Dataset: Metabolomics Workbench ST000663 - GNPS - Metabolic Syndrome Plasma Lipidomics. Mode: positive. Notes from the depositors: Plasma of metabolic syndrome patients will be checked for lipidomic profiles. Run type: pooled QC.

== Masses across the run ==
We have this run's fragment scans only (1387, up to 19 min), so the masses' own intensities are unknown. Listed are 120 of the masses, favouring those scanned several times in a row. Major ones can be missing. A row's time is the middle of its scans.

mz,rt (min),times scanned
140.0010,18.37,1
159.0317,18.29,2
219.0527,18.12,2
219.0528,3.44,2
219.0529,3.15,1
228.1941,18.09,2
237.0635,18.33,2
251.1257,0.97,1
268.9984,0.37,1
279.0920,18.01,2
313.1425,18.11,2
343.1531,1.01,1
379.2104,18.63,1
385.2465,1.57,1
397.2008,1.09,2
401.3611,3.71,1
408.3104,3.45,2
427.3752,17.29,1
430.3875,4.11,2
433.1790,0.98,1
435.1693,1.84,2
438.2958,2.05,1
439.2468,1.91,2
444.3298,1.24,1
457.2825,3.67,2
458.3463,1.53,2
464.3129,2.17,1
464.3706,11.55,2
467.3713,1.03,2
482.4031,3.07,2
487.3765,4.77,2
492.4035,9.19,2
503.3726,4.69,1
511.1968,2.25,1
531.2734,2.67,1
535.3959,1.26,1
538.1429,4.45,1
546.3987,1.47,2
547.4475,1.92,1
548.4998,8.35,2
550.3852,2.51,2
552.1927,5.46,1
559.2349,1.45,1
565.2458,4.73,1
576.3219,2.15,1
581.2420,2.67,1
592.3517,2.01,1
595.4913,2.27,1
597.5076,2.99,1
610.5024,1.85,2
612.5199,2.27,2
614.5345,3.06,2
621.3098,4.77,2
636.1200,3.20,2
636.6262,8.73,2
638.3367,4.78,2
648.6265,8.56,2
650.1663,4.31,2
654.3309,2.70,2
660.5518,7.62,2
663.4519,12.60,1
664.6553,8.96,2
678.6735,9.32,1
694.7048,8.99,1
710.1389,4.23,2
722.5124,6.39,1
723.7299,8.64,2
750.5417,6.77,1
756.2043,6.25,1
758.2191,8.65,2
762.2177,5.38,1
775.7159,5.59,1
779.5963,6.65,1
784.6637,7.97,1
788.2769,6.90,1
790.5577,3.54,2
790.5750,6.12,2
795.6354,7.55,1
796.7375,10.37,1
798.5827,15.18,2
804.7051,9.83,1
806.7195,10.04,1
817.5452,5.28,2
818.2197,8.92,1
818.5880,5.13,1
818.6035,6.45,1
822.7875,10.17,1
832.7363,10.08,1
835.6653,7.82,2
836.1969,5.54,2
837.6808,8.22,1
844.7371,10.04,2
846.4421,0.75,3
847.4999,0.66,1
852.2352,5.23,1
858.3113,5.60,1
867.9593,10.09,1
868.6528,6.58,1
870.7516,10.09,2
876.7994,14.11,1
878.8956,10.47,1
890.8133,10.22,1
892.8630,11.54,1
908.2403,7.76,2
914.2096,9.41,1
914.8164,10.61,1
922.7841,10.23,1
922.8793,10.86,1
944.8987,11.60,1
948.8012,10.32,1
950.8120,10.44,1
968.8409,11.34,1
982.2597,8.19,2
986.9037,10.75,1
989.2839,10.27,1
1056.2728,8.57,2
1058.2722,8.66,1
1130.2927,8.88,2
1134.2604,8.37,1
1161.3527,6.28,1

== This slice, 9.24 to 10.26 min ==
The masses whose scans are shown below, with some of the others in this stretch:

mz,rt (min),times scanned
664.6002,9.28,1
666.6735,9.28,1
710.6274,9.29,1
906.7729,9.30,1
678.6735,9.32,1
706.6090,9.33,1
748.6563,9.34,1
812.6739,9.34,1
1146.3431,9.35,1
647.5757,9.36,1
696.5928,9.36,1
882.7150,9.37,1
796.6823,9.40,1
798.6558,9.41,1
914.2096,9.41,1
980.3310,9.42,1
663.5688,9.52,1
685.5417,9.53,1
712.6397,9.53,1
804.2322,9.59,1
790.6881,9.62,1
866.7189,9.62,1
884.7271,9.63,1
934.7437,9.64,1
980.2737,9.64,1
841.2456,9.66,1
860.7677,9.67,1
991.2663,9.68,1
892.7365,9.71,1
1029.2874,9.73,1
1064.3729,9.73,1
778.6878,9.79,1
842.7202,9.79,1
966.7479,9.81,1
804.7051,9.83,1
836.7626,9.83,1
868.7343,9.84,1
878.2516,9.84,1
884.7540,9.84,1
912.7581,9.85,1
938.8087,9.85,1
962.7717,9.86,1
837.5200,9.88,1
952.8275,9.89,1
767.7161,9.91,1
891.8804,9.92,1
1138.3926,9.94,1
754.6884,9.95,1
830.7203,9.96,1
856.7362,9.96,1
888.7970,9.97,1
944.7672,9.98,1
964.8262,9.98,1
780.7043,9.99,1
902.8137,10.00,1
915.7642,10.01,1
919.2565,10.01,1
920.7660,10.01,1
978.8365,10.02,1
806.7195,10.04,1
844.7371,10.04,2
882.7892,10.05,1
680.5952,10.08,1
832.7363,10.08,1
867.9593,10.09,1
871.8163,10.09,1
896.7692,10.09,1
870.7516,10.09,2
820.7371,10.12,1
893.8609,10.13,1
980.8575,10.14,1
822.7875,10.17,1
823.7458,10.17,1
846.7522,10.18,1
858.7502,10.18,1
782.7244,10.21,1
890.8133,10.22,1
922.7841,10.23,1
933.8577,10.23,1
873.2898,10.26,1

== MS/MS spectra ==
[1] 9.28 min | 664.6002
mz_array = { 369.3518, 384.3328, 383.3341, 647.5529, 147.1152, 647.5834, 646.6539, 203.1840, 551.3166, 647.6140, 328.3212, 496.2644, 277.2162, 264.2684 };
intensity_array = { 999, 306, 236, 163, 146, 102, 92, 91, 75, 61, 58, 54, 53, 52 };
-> Lipid: CE 18:3 (C45H74O2, [M+NH4]+).
Fragment ions: 264.2684 C18H34N+; 277.2162 C18H29O2+; 328.3212 C20H42NO2+; 369.3518 C27H45+

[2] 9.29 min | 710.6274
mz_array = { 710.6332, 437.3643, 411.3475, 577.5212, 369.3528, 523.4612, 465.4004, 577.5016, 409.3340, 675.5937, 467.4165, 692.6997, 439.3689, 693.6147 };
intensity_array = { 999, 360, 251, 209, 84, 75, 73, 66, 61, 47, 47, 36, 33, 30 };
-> Ion formula C43H84NO6+; adduct and structure open. Likely class: Glycerolipids.
Fragment ions: 369.3528 C27H45+; 411.3475 C25H47O4+; 437.3643 C27H49O4+; 675.5937 C43H79O5+ (loss of H2O + NH3); 710.6332 C43H84NO6+ precursor

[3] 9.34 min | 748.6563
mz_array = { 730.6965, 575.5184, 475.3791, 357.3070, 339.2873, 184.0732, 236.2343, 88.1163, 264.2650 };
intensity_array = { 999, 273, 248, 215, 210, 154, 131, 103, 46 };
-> Ion formula probably C45H91KNO4+. Another ion of the same compound would help confirm this.

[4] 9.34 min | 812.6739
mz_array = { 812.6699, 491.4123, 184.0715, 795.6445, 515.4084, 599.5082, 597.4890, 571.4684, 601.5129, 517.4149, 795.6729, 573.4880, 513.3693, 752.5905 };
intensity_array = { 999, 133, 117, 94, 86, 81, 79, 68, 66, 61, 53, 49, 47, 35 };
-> The ion is best explained as C51H90NO6+.
Fragment ions: 515.4084 C33H55O4+; 517.4149 C32H55NO4+•; 571.4684 C37H63O4+; 573.4880 C37H65O4+; 597.4890 C39H65O4+; 752.5905 C48H80O6+•; 795.6445 C51H87O6+ (loss of NH3); 795.6729 C51H89NO5+•; 812.6699 C51H90NO6+ precursor

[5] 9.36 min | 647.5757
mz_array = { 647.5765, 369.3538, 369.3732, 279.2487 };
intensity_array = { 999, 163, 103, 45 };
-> Comes out with scan 1, and the two masses fit one molecule, C45H74O2, as [M+NH4]+ there and [M+H]+ here. That would make the ion C45H75O2+.
Fragment ions: 369.3538 C27H45+; 369.3732 C24H49O2+; 647.5765 C45H75O2+ precursor

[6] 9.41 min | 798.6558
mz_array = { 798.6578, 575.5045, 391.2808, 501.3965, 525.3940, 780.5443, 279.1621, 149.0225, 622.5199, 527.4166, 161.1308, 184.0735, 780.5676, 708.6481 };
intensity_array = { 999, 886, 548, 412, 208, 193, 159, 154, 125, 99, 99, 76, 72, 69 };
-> Ion formula probably C50H88NO6+.
Fragment ions: 149.0225 C8H5O3+; 279.1621 C19H21NO+•; 501.3965 C32H53O4+; 525.3940 C34H53O4+; 575.5045 C37H67O4+; 622.5199 C41H68NO3+; 798.6578 C50H88NO6+ precursor

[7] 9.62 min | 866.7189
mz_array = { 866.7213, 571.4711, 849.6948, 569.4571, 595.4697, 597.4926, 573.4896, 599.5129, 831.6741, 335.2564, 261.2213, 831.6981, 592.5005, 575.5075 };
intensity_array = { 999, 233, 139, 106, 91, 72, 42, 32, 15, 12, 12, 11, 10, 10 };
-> Ion formula C55H96NO6+; adduct and structure open. Likely class: Glycerolipids.
Fragment ions: 261.2213 C18H29O+; 335.2564 C21H35O3+; 569.4571 C37H61O4+; 571.4711 C37H63O4+; 573.4896 C37H65O4+; 595.4697 C39H63O4+; 849.6948 C55H93O6+ (loss of NH3); 866.7213 C55H96NO6+ precursor

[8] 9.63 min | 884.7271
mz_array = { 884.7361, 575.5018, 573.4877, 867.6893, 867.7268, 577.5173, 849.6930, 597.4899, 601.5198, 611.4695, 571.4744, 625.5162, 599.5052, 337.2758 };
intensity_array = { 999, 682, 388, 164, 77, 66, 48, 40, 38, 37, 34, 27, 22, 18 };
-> Ion formula C55H98NO7+; adduct and structure open. Likely class: Glycerolipids.
Fragment ions: 571.4744 C37H63O4+; 573.4877 C37H65O4+; 575.5018 C37H67O4+; 577.5173 C37H69O4+; 597.4899 C39H65O4+; 601.5198 C39H69O4+; 611.4695 C39H63O5+; 625.5162 C41H69O4+; 849.6930 C55H93O6+ (loss of H2O + NH3); 867.7268 C55H97NO6+•; 884.7361 C55H98NO7+ precursor

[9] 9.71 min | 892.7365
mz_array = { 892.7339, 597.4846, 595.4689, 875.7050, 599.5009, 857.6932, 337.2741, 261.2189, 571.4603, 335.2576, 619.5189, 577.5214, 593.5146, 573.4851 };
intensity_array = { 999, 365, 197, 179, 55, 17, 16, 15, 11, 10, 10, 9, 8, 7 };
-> Ion formula C57H98NO6+; adduct and structure open. Likely class: Glycerolipids.
Fragment ions: 337.2741 C21H37O3+; 595.4689 C39H63O4+; 597.4846 C39H65O4+; 599.5009 C39H67O4+; 892.7339 C57H98NO6+ precursor

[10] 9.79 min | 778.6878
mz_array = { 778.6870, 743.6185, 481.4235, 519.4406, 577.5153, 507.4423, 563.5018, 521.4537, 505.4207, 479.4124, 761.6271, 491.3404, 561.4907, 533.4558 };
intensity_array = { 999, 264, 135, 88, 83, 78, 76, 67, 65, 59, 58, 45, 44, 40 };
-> [M+NH4]+ of TG 45:2, C48H88O6 (rule-based lipid annotation).
Fragment ions: 481.4235 C30H57O4+; 507.4423 C32H59O4+; 519.4406 C33H59O4+; 521.4537 C33H61O4+; 533.4558 C34H61O4+; 561.4907 C36H65O4+; 563.5018 C36H67O4+; 577.5153 C37H69O4+; 778.6870 C48H92NO6+ precursor

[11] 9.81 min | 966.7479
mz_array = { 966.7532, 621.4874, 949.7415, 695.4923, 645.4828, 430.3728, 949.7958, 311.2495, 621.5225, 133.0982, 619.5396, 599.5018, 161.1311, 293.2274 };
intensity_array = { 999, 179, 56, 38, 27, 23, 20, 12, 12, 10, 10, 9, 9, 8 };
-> Ion formula C63H100NO6+; adduct and structure open. Likely class: Glycerolipids.
Fragment ions: 293.2274 C22H29+; 599.5018 C39H67O4+; 621.4874 C41H65O4+; 621.5225 C42H69O3+; 695.4923 C46H65NO4+•; 966.7532 C63H100NO6+ precursor

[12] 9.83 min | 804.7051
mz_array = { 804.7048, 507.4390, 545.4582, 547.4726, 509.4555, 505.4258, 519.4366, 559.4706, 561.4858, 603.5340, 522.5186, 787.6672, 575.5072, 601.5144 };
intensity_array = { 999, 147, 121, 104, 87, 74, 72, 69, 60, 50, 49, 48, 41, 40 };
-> Ion formula C50H94NO6+; adduct and structure open. Likely class: Glycerolipids.
Fragment ions: 505.4258 C32H57O4+; 507.4390 C32H59O4+; 509.4555 C32H61O4+; 522.5186 C38H66+•; 545.4582 C35H61O4+; 547.4726 C35H63O4+; 559.4706 C36H63O4+; 561.4858 C36H65O4+; 603.5340 C39H71O4+; 804.7048 C50H94NO6+ precursor

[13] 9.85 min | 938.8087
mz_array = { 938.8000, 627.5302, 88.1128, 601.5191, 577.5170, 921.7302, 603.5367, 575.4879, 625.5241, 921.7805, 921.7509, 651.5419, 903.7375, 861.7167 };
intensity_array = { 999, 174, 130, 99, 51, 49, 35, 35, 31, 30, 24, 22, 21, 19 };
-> Mass differences fit NH3 to 921.7805. Small ions: 88.1128 C5H14N+.

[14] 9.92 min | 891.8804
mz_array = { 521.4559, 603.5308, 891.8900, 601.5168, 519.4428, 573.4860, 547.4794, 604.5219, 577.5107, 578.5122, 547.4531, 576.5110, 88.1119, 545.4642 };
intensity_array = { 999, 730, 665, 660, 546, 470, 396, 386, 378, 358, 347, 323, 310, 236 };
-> Small ions: 88.1119 C5H14N+.

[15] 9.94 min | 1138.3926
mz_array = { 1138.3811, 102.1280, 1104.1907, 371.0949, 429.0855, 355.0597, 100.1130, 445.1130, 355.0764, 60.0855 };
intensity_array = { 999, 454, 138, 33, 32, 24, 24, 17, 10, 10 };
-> Small ions: 102.1280 C6H16N+, 100.1130 C6H14N+.

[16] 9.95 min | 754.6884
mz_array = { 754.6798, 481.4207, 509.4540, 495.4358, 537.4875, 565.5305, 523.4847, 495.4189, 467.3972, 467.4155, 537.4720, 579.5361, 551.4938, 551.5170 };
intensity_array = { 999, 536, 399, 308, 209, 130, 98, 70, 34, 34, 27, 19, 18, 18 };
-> Lipid: TG 43:0 (C46H88O6, [M+NH4]+).
Fragment ions: 509.4540 C32H61O4+; 537.4875 C34H65O4+

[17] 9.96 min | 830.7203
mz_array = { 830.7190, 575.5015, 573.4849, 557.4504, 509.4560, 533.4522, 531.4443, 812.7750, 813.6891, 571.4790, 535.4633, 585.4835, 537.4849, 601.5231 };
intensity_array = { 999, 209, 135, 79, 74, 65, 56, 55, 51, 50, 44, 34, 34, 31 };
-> Ion formula C52H96NO6+; adduct and structure open. Likely class: Glycerolipids.
Fragment ions: 509.4560 C32H61O4+; 537.4849 C34H65O4+; 573.4849 C37H65O4+; 575.5015 C37H67O4+; 585.4835 C38H65O4+; 830.7190 C52H96NO6+ precursor

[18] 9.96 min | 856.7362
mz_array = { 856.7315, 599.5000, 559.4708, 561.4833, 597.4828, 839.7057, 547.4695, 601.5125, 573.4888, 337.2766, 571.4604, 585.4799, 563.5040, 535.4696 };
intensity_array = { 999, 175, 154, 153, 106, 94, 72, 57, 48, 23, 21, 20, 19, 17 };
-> triacylglycerol; TG 51:5; C54H94O6; [M+NH4]+.
Fragment ions: 337.2766 C24H35N+•; 535.4696 C34H63O4+; 547.4695 C35H63O4+; 559.4708 C36H63O4+; 563.5040 C36H67O4+; 571.4604 C36H61NO4+•; 573.4888 C37H65O4+; 599.5000 C39H67O4+; 856.7315 C54H98NO6+ precursor

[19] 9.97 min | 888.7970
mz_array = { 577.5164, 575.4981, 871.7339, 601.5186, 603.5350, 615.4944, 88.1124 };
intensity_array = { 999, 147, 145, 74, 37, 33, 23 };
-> Likely formula C56H102O6 ([M+NH4]+, ion C56H106NO6+).
Fragment ions: 577.5164 C37H69O4+; 601.5186 C39H69O4+

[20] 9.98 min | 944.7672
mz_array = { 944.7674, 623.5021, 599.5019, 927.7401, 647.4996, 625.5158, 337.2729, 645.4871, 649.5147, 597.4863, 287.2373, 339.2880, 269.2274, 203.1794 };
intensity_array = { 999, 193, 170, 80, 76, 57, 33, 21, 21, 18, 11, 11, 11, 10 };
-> triacylglycerol; TG 58:10; C61H98O6; [M+NH4]+. Only the total of carbons and double bonds is known.
Fragment ions: 203.1794 C15H23+; 269.2274 C20H29+; 287.2373 C20H31O+; 337.2729 C21H37O3+; 339.2880 C21H39O3+; 597.4863 C39H65O4+; 599.5019 C39H67O4+; 623.5021 C41H67O4+; 625.5158 C41H69O4+; 645.4871 C43H65O4+; 647.4996 C43H67O4+; 649.5147 C43H69O4+; 927.7401 C61H99O6+ (loss of NH3); 944.7674 C61H102NO6+ precursor

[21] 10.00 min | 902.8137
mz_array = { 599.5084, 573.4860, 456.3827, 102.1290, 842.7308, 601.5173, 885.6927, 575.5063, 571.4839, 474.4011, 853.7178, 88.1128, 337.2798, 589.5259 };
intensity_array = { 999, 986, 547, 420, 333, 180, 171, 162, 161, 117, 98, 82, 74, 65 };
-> Ion formula C57H108NO6+; adduct and structure open. Likely class: Glycerolipids.
Fragment ions: 456.3827 C30H50NO2+; 573.4860 C37H65O4+; 575.5063 C37H67O4+; 601.5173 C39H69O4+; 842.7308 C54H98O6+•

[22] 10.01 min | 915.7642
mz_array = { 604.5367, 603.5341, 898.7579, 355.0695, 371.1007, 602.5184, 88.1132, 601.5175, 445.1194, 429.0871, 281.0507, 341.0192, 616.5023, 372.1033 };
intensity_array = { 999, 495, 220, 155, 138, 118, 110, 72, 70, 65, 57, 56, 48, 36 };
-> Ion formula probably C57H103O8+.

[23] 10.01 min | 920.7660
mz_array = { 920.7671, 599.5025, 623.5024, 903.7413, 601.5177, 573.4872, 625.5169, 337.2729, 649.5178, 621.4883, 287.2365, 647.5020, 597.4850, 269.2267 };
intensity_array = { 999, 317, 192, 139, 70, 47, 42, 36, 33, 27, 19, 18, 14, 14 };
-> triacylglycerol; TG 56:8; C59H98O6; [M+NH4]+. Only the total of carbons and double bonds is known.
Fragment ions: 269.2267 C20H29+; 287.2365 C20H31O+; 337.2729 C21H37O3+; 573.4872 C37H65O4+; 597.4850 C39H65O4+; 599.5025 C39H67O4+; 601.5177 C39H69O4+; 621.4883 C41H65O4+; 623.5024 C41H67O4+; 625.5169 C41H69O4+; 647.5020 C43H67O4+; 649.5178 C43H69O4+; 903.7413 C59H99O6+ (loss of NH3); 920.7671 C59H102NO6+ precursor

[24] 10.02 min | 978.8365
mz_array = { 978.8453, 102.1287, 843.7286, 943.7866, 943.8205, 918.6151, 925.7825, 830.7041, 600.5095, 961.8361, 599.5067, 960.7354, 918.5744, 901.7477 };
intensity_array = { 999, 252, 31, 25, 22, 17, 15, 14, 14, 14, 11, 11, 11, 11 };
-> Ion formula probably C63H110NO6+. What was isolated is the M+2 isotope of that ion.

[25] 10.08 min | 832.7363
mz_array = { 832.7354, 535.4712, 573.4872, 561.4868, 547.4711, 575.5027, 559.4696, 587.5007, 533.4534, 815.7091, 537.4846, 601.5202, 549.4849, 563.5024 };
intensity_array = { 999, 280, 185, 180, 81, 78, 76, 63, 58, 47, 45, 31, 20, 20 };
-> [M+NH4]+ of TG 49:3, C52H94O6 (rule-based lipid annotation).
Fragment ions: 533.4534 C34H61O4+; 535.4712 C34H63O4+; 537.4846 C34H65O4+; 547.4711 C35H63O4+; 549.4849 C35H65O4+; 559.4696 C36H63O4+; 561.4868 C36H65O4+; 563.5024 C36H67O4+; 573.4872 C37H65O4+; 575.5027 C37H67O4+; 587.5007 C38H67O4+; 601.5202 C39H69O4+; 815.7091 C52H95O6+ (loss of NH3); 832.7354 C52H98NO6+ precursor

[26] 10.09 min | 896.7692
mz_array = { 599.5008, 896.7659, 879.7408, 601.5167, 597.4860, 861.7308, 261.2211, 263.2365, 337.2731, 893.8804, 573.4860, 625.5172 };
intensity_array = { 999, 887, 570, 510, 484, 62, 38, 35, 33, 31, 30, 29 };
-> Lipid: TG 54:6 (C57H98O6, [M+NH4]+).
Fragment ions: 597.4860 C39H65O4+; 599.5008 C39H67O4+; 601.5167 C39H69O4+; 861.7308 C57H97O5+ (loss of H2O + NH3); 879.7408 C57H99O6+ (loss of NH3); 896.7659 C57H102NO6+ precursor

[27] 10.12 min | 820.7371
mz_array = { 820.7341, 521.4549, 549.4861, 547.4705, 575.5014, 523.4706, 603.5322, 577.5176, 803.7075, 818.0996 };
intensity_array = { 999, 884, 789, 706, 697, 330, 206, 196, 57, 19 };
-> [M+NH4]+ of TG 48:2, C51H94O6 (rule-based lipid annotation).
Fragment ions: 521.4549 C33H61O4+; 523.4706 C33H63O4+; 547.4705 C35H63O4+; 549.4861 C35H65O4+; 575.5014 C37H67O4+; 577.5176 C37H69O4+; 603.5322 C39H71O4+; 803.7075 C51H95O6+ (loss of NH3); 820.7341 C51H98NO6+ precursor

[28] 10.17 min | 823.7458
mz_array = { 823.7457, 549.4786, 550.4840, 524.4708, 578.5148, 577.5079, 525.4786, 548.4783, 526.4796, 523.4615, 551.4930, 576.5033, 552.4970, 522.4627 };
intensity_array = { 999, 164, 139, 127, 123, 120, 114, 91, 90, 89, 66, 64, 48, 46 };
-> Ion formula probably C50H99N2O6+.
Fragment ions: 526.4796 C32H64NO4+; 550.4840 C34H64NO4+; 552.4970 C34H66NO4+; 577.5079 C36H67NO4+•; 578.5148 C36H68NO4+; 823.7457 C50H99N2O6+ precursor

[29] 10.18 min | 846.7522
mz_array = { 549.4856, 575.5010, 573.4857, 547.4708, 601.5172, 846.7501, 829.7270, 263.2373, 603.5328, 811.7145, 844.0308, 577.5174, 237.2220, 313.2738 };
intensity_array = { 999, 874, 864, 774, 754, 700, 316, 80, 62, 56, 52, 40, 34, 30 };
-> Level 3: TG 50:3 | C53H96O6 | [M+NH4]+.
Fragment ions: 263.2373 C18H31O+; 547.4708 C35H63O4+; 549.4856 C35H65O4+; 573.4857 C37H65O4+; 575.5010 C37H67O4+; 601.5172 C39H69O4+; 603.5328 C39H71O4+; 811.7145 C53H95O5+ (loss of H2O + NH3); 829.7270 C53H97O6+ (loss of NH3); 846.7501 C53H100NO6+ precursor

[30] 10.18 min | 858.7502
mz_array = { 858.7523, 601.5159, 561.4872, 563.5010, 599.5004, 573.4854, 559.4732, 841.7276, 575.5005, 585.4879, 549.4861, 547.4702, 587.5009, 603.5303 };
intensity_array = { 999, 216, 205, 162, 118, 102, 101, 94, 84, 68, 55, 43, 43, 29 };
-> [M+NH4]+ of TG 51:4, C54H96O6 (rule-based lipid annotation).
Fragment ions: 547.4702 C35H63O4+; 549.4861 C35H65O4+; 559.4732 C36H63O4+; 561.4872 C36H65O4+; 563.5010 C36H67O4+; 573.4854 C37H65O4+; 575.5005 C37H67O4+; 585.4879 C38H65O4+; 587.5009 C38H67O4+; 599.5004 C39H67O4+; 601.5159 C39H69O4+; 603.5303 C39H71O4+; 841.7276 C54H97O6+ (loss of NH3); 858.7523 C54H100NO6+ precursor

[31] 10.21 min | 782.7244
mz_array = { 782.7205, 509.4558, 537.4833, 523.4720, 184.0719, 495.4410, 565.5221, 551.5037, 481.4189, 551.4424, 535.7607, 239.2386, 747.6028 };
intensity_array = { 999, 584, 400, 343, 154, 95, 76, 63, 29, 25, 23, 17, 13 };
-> Level 3: TG 45:0 | C48H92O6 | [M+NH4]+. Only the total of carbons and double bonds is known.
Fragment ions: 495.4410 C31H59O4+; 509.4558 C32H61O4+; 523.4720 C33H63O4+; 551.5037 C35H67O4+; 565.5221 C36H69O4+; 782.7205 C48H96NO6+ precursor

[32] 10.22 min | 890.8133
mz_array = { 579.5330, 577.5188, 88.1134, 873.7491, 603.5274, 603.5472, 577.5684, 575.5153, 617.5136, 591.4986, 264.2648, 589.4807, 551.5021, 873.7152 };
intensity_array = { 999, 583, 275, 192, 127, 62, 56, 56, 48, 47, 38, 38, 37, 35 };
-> Likely formula C56H104O6 ([M+NH4]+, ion C56H108NO6+). Likely class: Glycerolipids.
Fragment ions: 577.5188 C37H69O4+; 579.5330 C37H71O4+; 591.4986 C37H67O5+

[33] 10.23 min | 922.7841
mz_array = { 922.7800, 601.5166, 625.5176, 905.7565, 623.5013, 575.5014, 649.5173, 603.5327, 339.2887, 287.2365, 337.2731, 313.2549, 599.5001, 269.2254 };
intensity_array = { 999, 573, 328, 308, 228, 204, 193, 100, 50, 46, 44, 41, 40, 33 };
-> Lipid: TG 56:7 (C59H100O6, [M+NH4]+).
Fragment ions: 269.2254 C20H29+; 287.2365 C20H31O+; 337.2731 C21H37O3+; 339.2887 C21H39O3+; 575.5014 C37H67O4+; 599.5001 C39H67O4+; 601.5166 C39H69O4+; 603.5327 C39H71O4+; 623.5013 C41H67O4+; 625.5176 C41H69O4+; 649.5173 C43H69O4+; 905.7565 C59H101O6+ (loss of NH3); 922.7800 C59H104NO6+ precursor

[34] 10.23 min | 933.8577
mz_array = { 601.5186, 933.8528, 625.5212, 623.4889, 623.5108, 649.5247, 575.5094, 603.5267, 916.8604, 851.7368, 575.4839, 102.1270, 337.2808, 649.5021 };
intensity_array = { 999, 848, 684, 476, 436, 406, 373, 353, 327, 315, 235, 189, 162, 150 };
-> Ion formula C58H113N2O6+; adduct and structure open. Another ion of the same compound would help confirm this.
Fragment ions: 102.1270 C6H16N+; 601.5186 C34H69N2O6+; 603.5267 C34H71N2O6+; 623.5108 C37H69NO6+•; 649.5247 C39H71NO6+•; 916.8604 C58H112N2O5+•; 933.8528 C58H113N2O6+ precursor

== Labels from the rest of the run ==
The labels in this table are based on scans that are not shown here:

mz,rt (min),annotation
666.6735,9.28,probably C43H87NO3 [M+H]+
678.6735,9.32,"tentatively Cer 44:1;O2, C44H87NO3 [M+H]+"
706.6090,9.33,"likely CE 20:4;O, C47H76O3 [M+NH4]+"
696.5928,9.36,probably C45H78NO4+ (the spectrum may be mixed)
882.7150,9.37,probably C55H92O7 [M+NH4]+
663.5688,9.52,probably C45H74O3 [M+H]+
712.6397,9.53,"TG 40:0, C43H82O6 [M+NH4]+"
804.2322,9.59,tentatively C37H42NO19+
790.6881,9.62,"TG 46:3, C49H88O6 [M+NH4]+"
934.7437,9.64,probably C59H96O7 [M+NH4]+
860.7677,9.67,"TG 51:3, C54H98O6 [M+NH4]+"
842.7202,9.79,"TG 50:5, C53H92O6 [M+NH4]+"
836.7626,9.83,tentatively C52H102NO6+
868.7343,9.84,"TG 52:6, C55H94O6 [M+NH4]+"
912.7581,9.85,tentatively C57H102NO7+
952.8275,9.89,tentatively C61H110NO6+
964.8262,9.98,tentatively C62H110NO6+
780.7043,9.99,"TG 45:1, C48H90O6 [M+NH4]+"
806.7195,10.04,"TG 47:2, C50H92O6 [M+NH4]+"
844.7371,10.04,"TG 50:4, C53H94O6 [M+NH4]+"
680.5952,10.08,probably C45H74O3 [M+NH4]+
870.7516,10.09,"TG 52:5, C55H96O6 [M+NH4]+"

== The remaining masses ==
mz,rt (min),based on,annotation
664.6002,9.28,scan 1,"CE 18:3, C45H74O2 [M+NH4]+"
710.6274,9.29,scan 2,C43H84NO6+
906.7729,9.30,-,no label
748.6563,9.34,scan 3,tentatively C45H91KNO4+
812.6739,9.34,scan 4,C51H90NO6+
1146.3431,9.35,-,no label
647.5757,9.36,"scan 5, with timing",probably [M+H]+ of the molecule that gives 664.6002 (CE 18:3)
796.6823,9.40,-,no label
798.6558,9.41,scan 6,tentatively C50H88NO6+
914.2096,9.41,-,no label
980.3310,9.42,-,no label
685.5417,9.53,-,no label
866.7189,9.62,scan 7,C55H96NO6+
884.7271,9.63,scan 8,C55H98NO7+
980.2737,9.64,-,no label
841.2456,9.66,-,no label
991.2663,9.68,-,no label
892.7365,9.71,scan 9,C57H98NO6+
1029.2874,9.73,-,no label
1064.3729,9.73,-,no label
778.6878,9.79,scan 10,"TG 45:2, C48H88O6 [M+NH4]+"
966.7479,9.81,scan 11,C63H100NO6+
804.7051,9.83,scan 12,C50H94NO6+
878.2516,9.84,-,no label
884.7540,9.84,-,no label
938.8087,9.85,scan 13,no label
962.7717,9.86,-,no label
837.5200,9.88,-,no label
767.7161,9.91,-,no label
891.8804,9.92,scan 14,no label
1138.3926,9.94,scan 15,no label
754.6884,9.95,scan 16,"TG 43:0, C46H88O6 [M+NH4]+"
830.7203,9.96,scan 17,C52H96NO6+
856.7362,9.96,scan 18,"TG 51:5, C54H94O6 [M+NH4]+"
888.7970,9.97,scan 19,probably C56H102O6 [M+NH4]+
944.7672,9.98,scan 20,"TG 58:10, C61H98O6 [M+NH4]+"
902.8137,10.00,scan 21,C57H108NO6+
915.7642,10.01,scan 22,tentatively C57H103O8+
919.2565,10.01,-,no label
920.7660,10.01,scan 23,"TG 56:8, C59H98O6 [M+NH4]+"
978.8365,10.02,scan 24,perhaps an isotope peak of C63H110NO6+
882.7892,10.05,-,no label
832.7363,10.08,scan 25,"TG 49:3, C52H94O6 [M+NH4]+"
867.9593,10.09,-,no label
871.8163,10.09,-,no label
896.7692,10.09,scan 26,"TG 54:6, C57H98O6 [M+NH4]+"
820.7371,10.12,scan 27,"TG 48:2, C51H94O6 [M+NH4]+"
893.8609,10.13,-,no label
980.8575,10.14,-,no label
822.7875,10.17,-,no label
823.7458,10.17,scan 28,tentatively C50H99N2O6+
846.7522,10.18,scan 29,"TG 50:3, C53H96O6 [M+NH4]+"
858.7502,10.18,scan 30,"TG 51:4, C54H96O6 [M+NH4]+"
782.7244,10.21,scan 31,"TG 45:0, C48H92O6 [M+NH4]+"
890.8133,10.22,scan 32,probably C56H104O6 [M+NH4]+
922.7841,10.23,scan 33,"TG 56:7, C59H100O6 [M+NH4]+"
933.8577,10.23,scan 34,probably C58H113N2O6+
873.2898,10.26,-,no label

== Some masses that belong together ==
- At 9.28 min, 2 masses probably come from one molecule, CE 18:3 (C45H74O2): 664.6002 [M+NH4]+ and 647.5757 [M+H]+.